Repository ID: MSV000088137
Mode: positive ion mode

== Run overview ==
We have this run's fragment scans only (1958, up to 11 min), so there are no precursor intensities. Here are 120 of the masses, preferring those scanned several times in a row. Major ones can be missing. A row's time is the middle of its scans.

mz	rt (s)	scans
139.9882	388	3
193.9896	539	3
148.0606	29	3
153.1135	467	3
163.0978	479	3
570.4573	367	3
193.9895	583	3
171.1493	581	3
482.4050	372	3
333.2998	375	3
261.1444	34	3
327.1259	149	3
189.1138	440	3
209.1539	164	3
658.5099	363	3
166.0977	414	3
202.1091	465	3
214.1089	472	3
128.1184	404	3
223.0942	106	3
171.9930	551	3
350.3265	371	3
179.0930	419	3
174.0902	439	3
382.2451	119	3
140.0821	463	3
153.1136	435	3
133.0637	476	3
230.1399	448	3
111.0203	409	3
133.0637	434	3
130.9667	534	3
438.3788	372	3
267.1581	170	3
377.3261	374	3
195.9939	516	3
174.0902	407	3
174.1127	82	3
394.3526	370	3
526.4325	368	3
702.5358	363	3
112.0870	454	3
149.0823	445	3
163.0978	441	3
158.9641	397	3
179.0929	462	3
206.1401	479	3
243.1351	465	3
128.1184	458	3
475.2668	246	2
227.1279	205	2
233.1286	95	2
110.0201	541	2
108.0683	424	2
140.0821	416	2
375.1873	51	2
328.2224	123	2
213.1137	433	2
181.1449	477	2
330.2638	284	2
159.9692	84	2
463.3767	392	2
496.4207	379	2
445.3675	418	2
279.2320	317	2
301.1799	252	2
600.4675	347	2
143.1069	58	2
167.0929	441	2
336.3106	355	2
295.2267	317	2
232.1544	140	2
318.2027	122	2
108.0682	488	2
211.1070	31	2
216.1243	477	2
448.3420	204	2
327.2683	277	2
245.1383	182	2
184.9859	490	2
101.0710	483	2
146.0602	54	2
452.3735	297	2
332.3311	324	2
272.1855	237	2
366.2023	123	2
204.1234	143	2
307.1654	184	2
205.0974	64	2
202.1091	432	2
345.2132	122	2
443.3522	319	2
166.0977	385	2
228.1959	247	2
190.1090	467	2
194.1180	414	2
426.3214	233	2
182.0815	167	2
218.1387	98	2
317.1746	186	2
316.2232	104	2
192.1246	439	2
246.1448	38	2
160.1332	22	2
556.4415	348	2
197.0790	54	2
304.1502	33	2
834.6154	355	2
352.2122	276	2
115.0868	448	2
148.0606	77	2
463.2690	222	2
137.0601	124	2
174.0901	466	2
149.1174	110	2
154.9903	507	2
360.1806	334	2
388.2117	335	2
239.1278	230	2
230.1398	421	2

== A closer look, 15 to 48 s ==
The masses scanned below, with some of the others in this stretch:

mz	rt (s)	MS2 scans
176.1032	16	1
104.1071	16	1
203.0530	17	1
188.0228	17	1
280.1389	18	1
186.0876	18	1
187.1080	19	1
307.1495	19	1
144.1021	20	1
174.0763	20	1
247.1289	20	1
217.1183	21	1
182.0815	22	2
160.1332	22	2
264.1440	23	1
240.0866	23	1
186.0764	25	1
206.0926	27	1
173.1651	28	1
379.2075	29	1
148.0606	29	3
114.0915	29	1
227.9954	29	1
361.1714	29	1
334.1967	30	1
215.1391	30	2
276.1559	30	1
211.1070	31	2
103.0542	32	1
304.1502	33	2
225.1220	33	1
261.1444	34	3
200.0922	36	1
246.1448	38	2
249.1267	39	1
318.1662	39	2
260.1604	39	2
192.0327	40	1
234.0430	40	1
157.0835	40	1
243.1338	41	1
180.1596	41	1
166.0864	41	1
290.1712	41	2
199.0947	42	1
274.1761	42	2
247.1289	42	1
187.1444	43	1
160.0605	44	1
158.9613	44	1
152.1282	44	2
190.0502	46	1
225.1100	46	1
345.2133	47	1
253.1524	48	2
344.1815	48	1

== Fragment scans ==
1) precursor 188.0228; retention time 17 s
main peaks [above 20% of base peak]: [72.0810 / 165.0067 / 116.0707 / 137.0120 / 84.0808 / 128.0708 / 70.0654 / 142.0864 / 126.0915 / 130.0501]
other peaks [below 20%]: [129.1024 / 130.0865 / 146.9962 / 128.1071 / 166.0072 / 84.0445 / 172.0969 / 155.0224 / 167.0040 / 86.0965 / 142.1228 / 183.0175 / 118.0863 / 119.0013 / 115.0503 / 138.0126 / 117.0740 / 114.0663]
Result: Low-mass fragments fit 84.0445 C4H6NO+.

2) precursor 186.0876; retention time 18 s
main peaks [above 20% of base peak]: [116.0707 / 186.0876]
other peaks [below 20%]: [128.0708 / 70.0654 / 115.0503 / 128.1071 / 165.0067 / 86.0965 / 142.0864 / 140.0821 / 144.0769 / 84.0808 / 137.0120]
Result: Tentative composition C7H12N3O3+. (p = 0.81).
Peak formulas, by exact mass:
  m/z 70.0654 C4H8N+
  m/z 84.0808 C5H10N+
  m/z 86.0965 C5H12N+
  m/z 115.0503 C4H7N2O2+
  m/z 116.0707 C5H10NO2+
  m/z 128.0708 C6H10NO2+
  m/z 140.0821 C6H10N3O+
  m/z 144.0769 C5H10N3O2+
  m/z 186.0876 C7H12N3O3+ precursor

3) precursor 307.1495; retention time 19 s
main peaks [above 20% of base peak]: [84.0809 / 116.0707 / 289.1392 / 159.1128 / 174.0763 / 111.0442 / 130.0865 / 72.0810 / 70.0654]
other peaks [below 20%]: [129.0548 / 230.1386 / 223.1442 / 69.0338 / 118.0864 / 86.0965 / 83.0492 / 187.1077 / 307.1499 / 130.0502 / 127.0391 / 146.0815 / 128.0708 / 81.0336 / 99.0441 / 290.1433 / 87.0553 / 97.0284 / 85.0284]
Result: Tentative composition C12H23N2O7+. (p = 0.55).
Peak formulas, by exact mass:
  m/z 69.0338 C4H5O+
  m/z 70.0654 C4H8N+
  m/z 72.0810 C4H10N+
  m/z 81.0336 C5H5O+
  m/z 83.0492 C5H7O+
  m/z 84.0809 C5H10N+
  m/z 85.0284 C4H5O2+
  m/z 86.0965 C5H12N+
  m/z 87.0553 C3H7N2O+
  m/z 97.0284 C5H5O2+
  m/z 99.0441 C5H7O2+
  m/z 111.0442 C6H7O2+
  m/z 116.0707 C5H10NO2+
  m/z 118.0864 C5H12NO2+
  m/z 127.0391 C6H7O3+
  m/z 128.0708 C6H10NO2+
  m/z 129.0548 C6H9O3+
  m/z 130.0502 C5H8NO3+
  m/z 130.0865 C6H12NO2+
  m/z 146.0815 C6H12NO3+
  m/z 159.1128 C7H15N2O2+
  m/z 174.0763 C7H12NO4+
  m/z 187.1077 C8H15N2O3+
  m/z 230.1386 C11H20NO4+
  m/z 289.1392 C12H21N2O6+
  m/z 307.1499 C12H23N2O7+ precursor
Candidates for C12H22N2O7 [M+H]+, with the chance of each:
  20% 4-amino-4,6-dideoxyglucose-alanopine, CC(NC(C)C(=O)NC1C(C)OC(O)C(O)C1O)C(=O)O
  80% other

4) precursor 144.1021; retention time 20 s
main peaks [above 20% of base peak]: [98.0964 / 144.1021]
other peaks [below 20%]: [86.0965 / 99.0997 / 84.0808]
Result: Ion formula C7H14NO2+; adduct and structure open. (p = 1.00).
Peak formulas, by exact mass:
  m/z 84.0808 C5H10N+
  m/z 86.0965 C5H12N+
  m/z 98.0964 C6H12N+
  m/z 144.1021 C7H14NO2+ precursor

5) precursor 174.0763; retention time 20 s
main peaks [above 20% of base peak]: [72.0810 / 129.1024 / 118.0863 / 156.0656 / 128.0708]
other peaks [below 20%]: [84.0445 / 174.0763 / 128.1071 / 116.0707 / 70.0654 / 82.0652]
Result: Ion formula C7H12NO4+; adduct and structure open. (p = 0.99).
Peak formulas, by exact mass:
  m/z 70.0654 C4H8N+
  m/z 72.0810 C4H10N+
  m/z 82.0652 C5H8N+
  m/z 84.0445 C4H6NO+
  m/z 116.0707 C5H10NO2+
  m/z 118.0863 C5H12NO2+
  m/z 128.0708 C6H10NO2+
  m/z 156.0656 C7H10NO3+
  m/z 174.0763 C7H12NO4+ precursor

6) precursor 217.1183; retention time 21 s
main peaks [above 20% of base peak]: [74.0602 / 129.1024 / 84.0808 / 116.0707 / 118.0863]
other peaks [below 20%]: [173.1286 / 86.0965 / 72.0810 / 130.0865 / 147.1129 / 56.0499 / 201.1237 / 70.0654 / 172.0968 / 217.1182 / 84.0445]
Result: Tentatively H-thr-pro-oh, CC(O)C(N)C(=O)N1CCCC1C(=O)O or a related isomer (C9H16N2O4, [M+H]+). (p = 0.70). Likely class: Carboxylic acids and derivatives.
Peak formulas, by exact mass:
  m/z 56.0499 C3H6N+
  m/z 70.0654 C4H8N+
  m/z 72.0810 C4H10N+
  m/z 74.0602 C3H8NO+
  m/z 84.0445 C4H6NO+
  m/z 84.0808 C5H10N+
  m/z 86.0965 C5H12N+
  m/z 116.0707 C5H10NO2+
  m/z 118.0863 C5H12NO2+
  m/z 129.1024 C6H13N2O+
  m/z 130.0865 C6H12NO2+
  m/z 147.1129 C6H15N2O2+
  m/z 172.0968 C8H14NO3+
  m/z 173.1286 C8H17N2O2+
  m/z 217.1182 C9H17N2O4+ precursor

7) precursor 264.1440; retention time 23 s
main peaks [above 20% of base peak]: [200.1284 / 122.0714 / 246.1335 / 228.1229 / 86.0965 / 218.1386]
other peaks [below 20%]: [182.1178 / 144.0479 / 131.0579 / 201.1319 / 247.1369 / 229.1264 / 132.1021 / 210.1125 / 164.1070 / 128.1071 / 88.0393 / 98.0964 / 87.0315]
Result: Likely formula C11H21NO6 ([M+H]+, ion C11H22NO6+). (p = 0.99).
Peak formulas, by exact mass:
  m/z 86.0965 C5H12N+
  m/z 88.0393 C3H6NO2+
  m/z 98.0964 C6H12N+
  m/z 128.1071 C7H14NO+
  m/z 132.1021 C6H14NO2+
  m/z 164.1070 C10H14NO+
  m/z 182.1178 C10H16NO2+
  m/z 200.1284 C10H18NO3+
  m/z 210.1125 C11H16NO3+
  m/z 218.1386 C10H20NO4+
  m/z 228.1229 C11H18NO4+
  m/z 246.1335 C11H20NO5+
Candidates for C11H21NO6 [M+H]+, with the chance of each:
  19% CC(C)CC(NCC(=O)C(O)C(O)CO)C(=O)O
  6% CC(C)CC(NCC1(O)OCC(O)C1O)C(=O)O (in silico)
  75% other

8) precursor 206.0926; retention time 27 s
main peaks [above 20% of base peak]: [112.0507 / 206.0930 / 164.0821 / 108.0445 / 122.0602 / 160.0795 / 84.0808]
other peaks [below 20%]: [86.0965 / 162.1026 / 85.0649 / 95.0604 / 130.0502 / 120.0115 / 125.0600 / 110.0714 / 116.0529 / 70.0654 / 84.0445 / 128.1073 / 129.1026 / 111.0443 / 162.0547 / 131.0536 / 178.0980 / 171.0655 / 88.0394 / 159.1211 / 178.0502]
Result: Formula candidates: C10H12N3O2+, score 0.79. Top candidate: [M+H]+ of C10H11N3O2. If C10H12N3O2+: peaks explained: 178.0980 C9H12N3O+, 164.0821 C8H10N3O+, 162.1026 C9H12N3+, 162.0547 C9H8NO2+, 125.0600 C7H9O2+, 122.0602 C7H8NO+, 112.0507 C4H6N3O+, 111.0443 C6H7O2+, 110.0714 C5H8N3+, 108.0445 C6H6NO+, 95.0604 C5H7N2+, 88.0394 C3H6NO2+, 85.0649 C5H9O+, 84.0445 C4H6NO+, 70.0654 C4H8N+. Mass differences fit C2H2O to 164.0821, CO2 to 162.1026.

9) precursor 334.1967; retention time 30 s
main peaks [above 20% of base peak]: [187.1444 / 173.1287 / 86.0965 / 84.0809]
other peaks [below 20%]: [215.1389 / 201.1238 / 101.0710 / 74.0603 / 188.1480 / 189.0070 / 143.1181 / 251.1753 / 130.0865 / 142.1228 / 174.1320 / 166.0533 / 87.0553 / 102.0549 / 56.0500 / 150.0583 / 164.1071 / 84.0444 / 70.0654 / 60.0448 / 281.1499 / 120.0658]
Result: Formula candidates: C14H28N3O6+, score 0.81. Top candidate: [M+H]+ of C14H27N3O6. If C14H28N3O6+: assigned ions: 281.1499 C14H21N2O4+, 215.1389 C10H19N2O3+, 201.1238 C9H17N2O3+, 187.1444 C9H19N2O2+, 173.1287 C8H17N2O2+, 164.1071 C10H14NO+, 143.1181 C7H15N2O+, 142.1228 C8H16NO+, 130.0865 C6H12NO2+, 120.0658 C4H10NO3+, 102.0549 C4H8NO2+, 101.0710 C4H9N2O+, 87.0553 C3H7N2O+, 86.0965 C5H12N+, 84.0809 C5H10N+, 84.0444 C4H6NO+, 74.0603 C3H8NO+, 70.0654 C4H8N+, 60.0448 C2H6NO+, 56.0500 C3H6N+.

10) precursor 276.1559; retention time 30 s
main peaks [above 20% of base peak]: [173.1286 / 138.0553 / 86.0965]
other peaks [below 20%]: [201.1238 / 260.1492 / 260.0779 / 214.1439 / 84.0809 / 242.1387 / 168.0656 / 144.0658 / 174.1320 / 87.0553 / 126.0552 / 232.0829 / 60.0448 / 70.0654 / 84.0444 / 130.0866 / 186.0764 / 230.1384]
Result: Likely formula C11H21N3O5 ([M+H]+, ion C11H22N3O5+). (p = 0.87).
Peak formulas, by exact mass:
  m/z 60.0448 C2H6NO+
  m/z 70.0654 C4H8N+
  m/z 84.0444 C4H6NO+
  m/z 84.0809 C5H10N+
  m/z 86.0965 C5H12N+
  m/z 87.0553 C3H7N2O+
  m/z 126.0552 C6H8NO2+
  m/z 130.0866 C6H12NO2+
  m/z 138.0553 C7H8NO2+
  m/z 144.0658 C6H10NO3+
  m/z 168.0656 C8H10NO3+
  m/z 173.1286 C8H17N2O2+
  m/z 186.0764 C8H12NO4+
  m/z 201.1238 C9H17N2O3+

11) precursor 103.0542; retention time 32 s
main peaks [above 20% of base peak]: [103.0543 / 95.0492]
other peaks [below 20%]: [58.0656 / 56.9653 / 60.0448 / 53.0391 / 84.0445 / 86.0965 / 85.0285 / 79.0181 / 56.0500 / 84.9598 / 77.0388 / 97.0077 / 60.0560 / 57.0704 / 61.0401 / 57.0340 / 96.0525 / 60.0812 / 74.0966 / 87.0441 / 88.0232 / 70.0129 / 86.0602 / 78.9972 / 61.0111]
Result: Low-mass fragments fit 77.0388 C6H5+, 53.0391 C4H5+.

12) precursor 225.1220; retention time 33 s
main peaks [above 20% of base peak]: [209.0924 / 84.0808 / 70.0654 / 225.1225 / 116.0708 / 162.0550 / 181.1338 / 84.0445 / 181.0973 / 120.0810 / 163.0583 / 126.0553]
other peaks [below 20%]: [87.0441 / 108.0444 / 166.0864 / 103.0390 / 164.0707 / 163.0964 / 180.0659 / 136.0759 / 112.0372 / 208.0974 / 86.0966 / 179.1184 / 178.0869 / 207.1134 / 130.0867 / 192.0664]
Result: Likely formula C9H18N2O3 ([M+Na]+, ion C9H18N2NaO3+). (p = 0.72).
Peak formulas, by exact mass:
  m/z 70.0654 C4H8N+
  m/z 84.0445 C4H6NO+
  m/z 84.0808 C5H10N+
  m/z 86.0966 C5H12N+
  m/z 87.0441 C4H7O2+
  m/z 103.0390 C4H7O3+
  m/z 108.0444 C6H6NO+
  m/z 112.0372 C3H7NNaO2+
  m/z 116.0708 C5H10NO2+
  m/z 120.0810 C8H10N+
  m/z 126.0553 C6H8NO2+
  m/z 130.0867 C6H12NO2+
  m/z 136.0759 C8H10NO+
  m/z 166.0864 C9H12NO2+
  m/z 225.1225 C9H18N2NaO3+ precursor
Candidates for C9H18N2O3 [M+Na]+, with the chance of each:
  7% Ala-Leu, CC(C)CC(NC(=O)C(C)N)C(=O)O
  4% Leu-ala, CC(C)CC(N)C(=O)NC(C)C(=O)O
  4% Ala-Ile, CCC(C)C(NC(=O)C(C)N)C(=O)O
  85% other

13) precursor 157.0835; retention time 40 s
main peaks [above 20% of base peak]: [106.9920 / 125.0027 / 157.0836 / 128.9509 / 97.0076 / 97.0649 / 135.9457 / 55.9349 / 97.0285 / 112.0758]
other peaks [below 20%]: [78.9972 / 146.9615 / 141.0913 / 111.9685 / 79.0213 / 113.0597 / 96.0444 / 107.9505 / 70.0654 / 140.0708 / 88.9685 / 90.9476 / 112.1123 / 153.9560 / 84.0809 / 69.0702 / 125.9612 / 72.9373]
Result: Tentative composition C6H14NaO3+. A better scan would help confirm this. Some main peaks are unassigned, so the spectrum may be mixed.

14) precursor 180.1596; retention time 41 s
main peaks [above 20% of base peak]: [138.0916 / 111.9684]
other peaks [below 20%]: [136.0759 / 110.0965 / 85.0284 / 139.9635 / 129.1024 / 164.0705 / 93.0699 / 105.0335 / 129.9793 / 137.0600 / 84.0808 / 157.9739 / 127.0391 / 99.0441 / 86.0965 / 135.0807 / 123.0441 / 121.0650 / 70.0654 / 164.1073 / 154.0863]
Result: Tentative composition C8H22NO3+. This ion alone may not settle the call. Some main peaks are unassigned, so the spectrum may be mixed.

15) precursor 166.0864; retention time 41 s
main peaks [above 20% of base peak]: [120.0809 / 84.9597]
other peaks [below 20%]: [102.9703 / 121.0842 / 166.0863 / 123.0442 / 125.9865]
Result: Likely Phenylalanine, NC(Cc1ccccc1)C(=O)O (C9H11NO2, [M+H]+). (p = 0.83).
Peak formulas, by exact mass:
  m/z 120.0809 C8H10N+ phenylalanine immonium
  m/z 123.0442 C7H7O2+
  m/z 166.0863 C9H12NO2+ precursor
Candidates for C9H11NO2 [M+H]+, with the chance of each:
  83% Phenylalanine, NC(Cc1ccccc1)C(=O)O
  17% other

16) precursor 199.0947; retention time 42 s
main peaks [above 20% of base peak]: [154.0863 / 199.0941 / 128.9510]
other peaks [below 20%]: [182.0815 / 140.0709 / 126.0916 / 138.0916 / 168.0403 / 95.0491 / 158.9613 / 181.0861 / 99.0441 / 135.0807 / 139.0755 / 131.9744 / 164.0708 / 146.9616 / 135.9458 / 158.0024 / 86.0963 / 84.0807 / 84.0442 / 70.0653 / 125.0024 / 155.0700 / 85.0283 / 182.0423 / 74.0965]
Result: Tentative composition C8H16NaO4+. This ion alone may not settle the call. Some main peaks are unassigned, so the spectrum may be mixed.

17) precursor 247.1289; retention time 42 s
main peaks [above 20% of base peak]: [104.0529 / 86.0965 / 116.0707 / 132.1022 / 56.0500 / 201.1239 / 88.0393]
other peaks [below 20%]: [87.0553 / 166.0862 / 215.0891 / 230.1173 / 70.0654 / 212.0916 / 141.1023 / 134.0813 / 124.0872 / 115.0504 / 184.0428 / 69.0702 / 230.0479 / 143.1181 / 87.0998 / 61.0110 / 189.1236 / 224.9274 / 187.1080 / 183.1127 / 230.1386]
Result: Ion formula C10H19N2O5+; adduct and structure open. (p = 1.00).
Peak formulas, by exact mass:
  m/z 56.0500 C3H6N+
  m/z 69.0702 C5H9+
  m/z 70.0654 C4H8N+
  m/z 86.0965 C5H12N+
  m/z 87.0553 C3H7N2O+
  m/z 88.0393 C3H6NO2+
  m/z 115.0504 C4H7N2O2+
  m/z 116.0707 C5H10NO2+
  m/z 132.1022 C6H14NO2+
  m/z 134.0813 C5H12NO3+
  m/z 141.1023 C7H13N2O+
  m/z 143.1181 C7H15N2O+
  m/z 166.0862 C9H12NO2+
  m/z 183.1127 C9H15N2O2+
  m/z 187.1080 C8H15N2O3+
  m/z 189.1236 C8H17N2O3+
  m/z 201.1239 C9H17N2O3+
  m/z 212.0916 C10H14NO4+

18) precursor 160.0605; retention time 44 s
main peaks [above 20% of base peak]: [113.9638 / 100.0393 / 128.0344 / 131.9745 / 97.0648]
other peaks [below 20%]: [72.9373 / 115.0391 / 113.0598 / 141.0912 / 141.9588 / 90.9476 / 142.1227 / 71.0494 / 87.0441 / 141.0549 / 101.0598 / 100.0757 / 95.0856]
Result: Likely formula C6H9NO4 ([M+H]+, ion C6H10NO4+).

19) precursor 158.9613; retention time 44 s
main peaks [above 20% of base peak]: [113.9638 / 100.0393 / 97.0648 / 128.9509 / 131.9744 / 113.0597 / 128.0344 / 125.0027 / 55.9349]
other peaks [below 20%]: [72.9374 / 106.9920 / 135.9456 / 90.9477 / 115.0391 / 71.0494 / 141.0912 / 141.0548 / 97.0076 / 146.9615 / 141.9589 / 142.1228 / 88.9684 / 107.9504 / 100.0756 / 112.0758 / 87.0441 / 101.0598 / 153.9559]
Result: Reads as salt cluster ion. (p = 0.96)

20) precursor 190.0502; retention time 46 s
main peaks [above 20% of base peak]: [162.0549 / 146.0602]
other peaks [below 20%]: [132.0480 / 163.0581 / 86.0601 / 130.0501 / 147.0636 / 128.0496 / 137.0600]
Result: Tentatively Kynurenic acid, O=C(O)c1cc(=O)c2ccccc2[nH]1 (C10H7NO3, [M+H]+). (p = 0.55). Likely class: Quinolines and derivatives.
Peak formulas, by exact mass:
  m/z 128.0496 C9H6N+
  m/z 146.0602 C9H8NO+
  m/z 162.0549 C9H8NO2+
Candidates for C10H7NO3 [M+H]+, with the chance of each:
  55% Kynurenic acid, O=C(O)c1cc(=O)c2ccccc2[nH]1
  5% 8-hydroxy-2-quinolinecarboxylic acid, O=C(O)c1ccc2cccc(O)c2n1
  40% other

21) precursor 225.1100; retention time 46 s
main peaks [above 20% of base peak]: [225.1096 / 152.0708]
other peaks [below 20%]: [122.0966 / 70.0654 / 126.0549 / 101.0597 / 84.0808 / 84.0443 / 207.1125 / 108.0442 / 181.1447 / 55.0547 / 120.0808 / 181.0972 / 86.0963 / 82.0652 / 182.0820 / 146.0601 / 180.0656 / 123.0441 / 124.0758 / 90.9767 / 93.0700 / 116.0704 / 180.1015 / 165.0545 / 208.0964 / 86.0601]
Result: Low-mass fragments fit 152.0708 C8H10NO2+, 122.0966 C8H12N+, 120.0808 C8H10N+, 116.0704 C5H10NO2+, 101.0597 C5H9O2+, 86.0963 C5H12N+, 86.0601 C4H8NO+, 84.0808 C5H10N+, 82.0652 C5H8N+, 70.0654 C4H8N+, 55.0547 C4H7+. Commonly read as 120.0808 (phenylalanine immonium), 86.0963 (leucine or isoleucine immonium), 84.0808 (lysine or pipecolate immonium), though other structures fit.

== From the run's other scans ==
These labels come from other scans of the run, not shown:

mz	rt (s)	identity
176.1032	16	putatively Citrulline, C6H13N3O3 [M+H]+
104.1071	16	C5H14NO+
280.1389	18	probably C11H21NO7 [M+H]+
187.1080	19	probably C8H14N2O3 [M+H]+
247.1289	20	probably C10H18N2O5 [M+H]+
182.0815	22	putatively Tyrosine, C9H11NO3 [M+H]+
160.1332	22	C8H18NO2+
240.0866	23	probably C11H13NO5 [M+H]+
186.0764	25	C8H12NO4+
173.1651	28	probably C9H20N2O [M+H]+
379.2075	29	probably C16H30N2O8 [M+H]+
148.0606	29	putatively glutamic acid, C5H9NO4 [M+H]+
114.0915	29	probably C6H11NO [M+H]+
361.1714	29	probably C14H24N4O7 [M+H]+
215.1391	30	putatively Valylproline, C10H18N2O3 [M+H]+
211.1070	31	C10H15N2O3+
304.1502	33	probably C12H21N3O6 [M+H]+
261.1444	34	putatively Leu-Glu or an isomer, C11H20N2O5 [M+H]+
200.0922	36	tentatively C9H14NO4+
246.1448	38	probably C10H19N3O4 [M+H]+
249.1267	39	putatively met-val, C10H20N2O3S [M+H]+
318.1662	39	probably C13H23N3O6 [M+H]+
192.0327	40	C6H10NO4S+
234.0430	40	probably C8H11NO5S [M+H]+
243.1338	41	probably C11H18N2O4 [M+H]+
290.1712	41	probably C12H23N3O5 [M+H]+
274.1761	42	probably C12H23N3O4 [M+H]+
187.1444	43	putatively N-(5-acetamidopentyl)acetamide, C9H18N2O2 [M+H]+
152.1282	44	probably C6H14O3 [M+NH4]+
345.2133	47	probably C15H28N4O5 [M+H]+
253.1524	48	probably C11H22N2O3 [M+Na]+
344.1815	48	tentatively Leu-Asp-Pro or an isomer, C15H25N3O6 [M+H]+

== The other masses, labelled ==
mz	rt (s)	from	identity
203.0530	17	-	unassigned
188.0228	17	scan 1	unassigned
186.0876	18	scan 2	tentatively C7H12N3O3+
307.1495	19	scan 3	tentatively C12H23N2O7+
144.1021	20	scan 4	C7H14NO2+
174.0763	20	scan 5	C7H12NO4+
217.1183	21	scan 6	tentatively H-thr-pro-oh or an isomer, C9H16N2O4 [M+H]+
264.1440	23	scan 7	probably C11H21NO6 [M+H]+
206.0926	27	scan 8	unassigned
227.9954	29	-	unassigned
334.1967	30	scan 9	unassigned
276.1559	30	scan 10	probably C11H21N3O5 [M+H]+
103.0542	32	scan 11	unassigned
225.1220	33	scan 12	probably C9H18N2O3 [M+Na]+
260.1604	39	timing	probably [M+NH4]+ of the molecule that gives 243.1338 (C11H18N2O4)
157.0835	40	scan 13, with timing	probably [M+Na]+ of the molecule that gives 152.1282 (C6H14O3)
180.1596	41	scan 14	tentatively C8H22NO3+ (the spectrum may be mixed)
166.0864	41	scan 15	likely Phenylalanine, C9H11NO2 [M+H]+
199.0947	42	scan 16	tentatively C8H16NaO4+ (the spectrum may be mixed)
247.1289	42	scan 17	C10H19N2O5+
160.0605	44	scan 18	probably C6H9NO4 [M+H]+
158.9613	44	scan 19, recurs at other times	probably a salt cluster ion (perhaps background, or a peak's tail)
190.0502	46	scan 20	tentatively Kynurenic acid, C10H7NO3 [M+H]+
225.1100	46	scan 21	unassigned

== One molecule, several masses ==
- At 41 s, 2 masses probably come from one molecule, C11H18N2O4: 243.1338 [M+H]+ and 260.1604 [M+NH4]+.
- At 44 s, 2 masses probably come from one molecule, C6H14O3: 152.1282 [M+NH4]+ and 157.0835 [M+Na]+.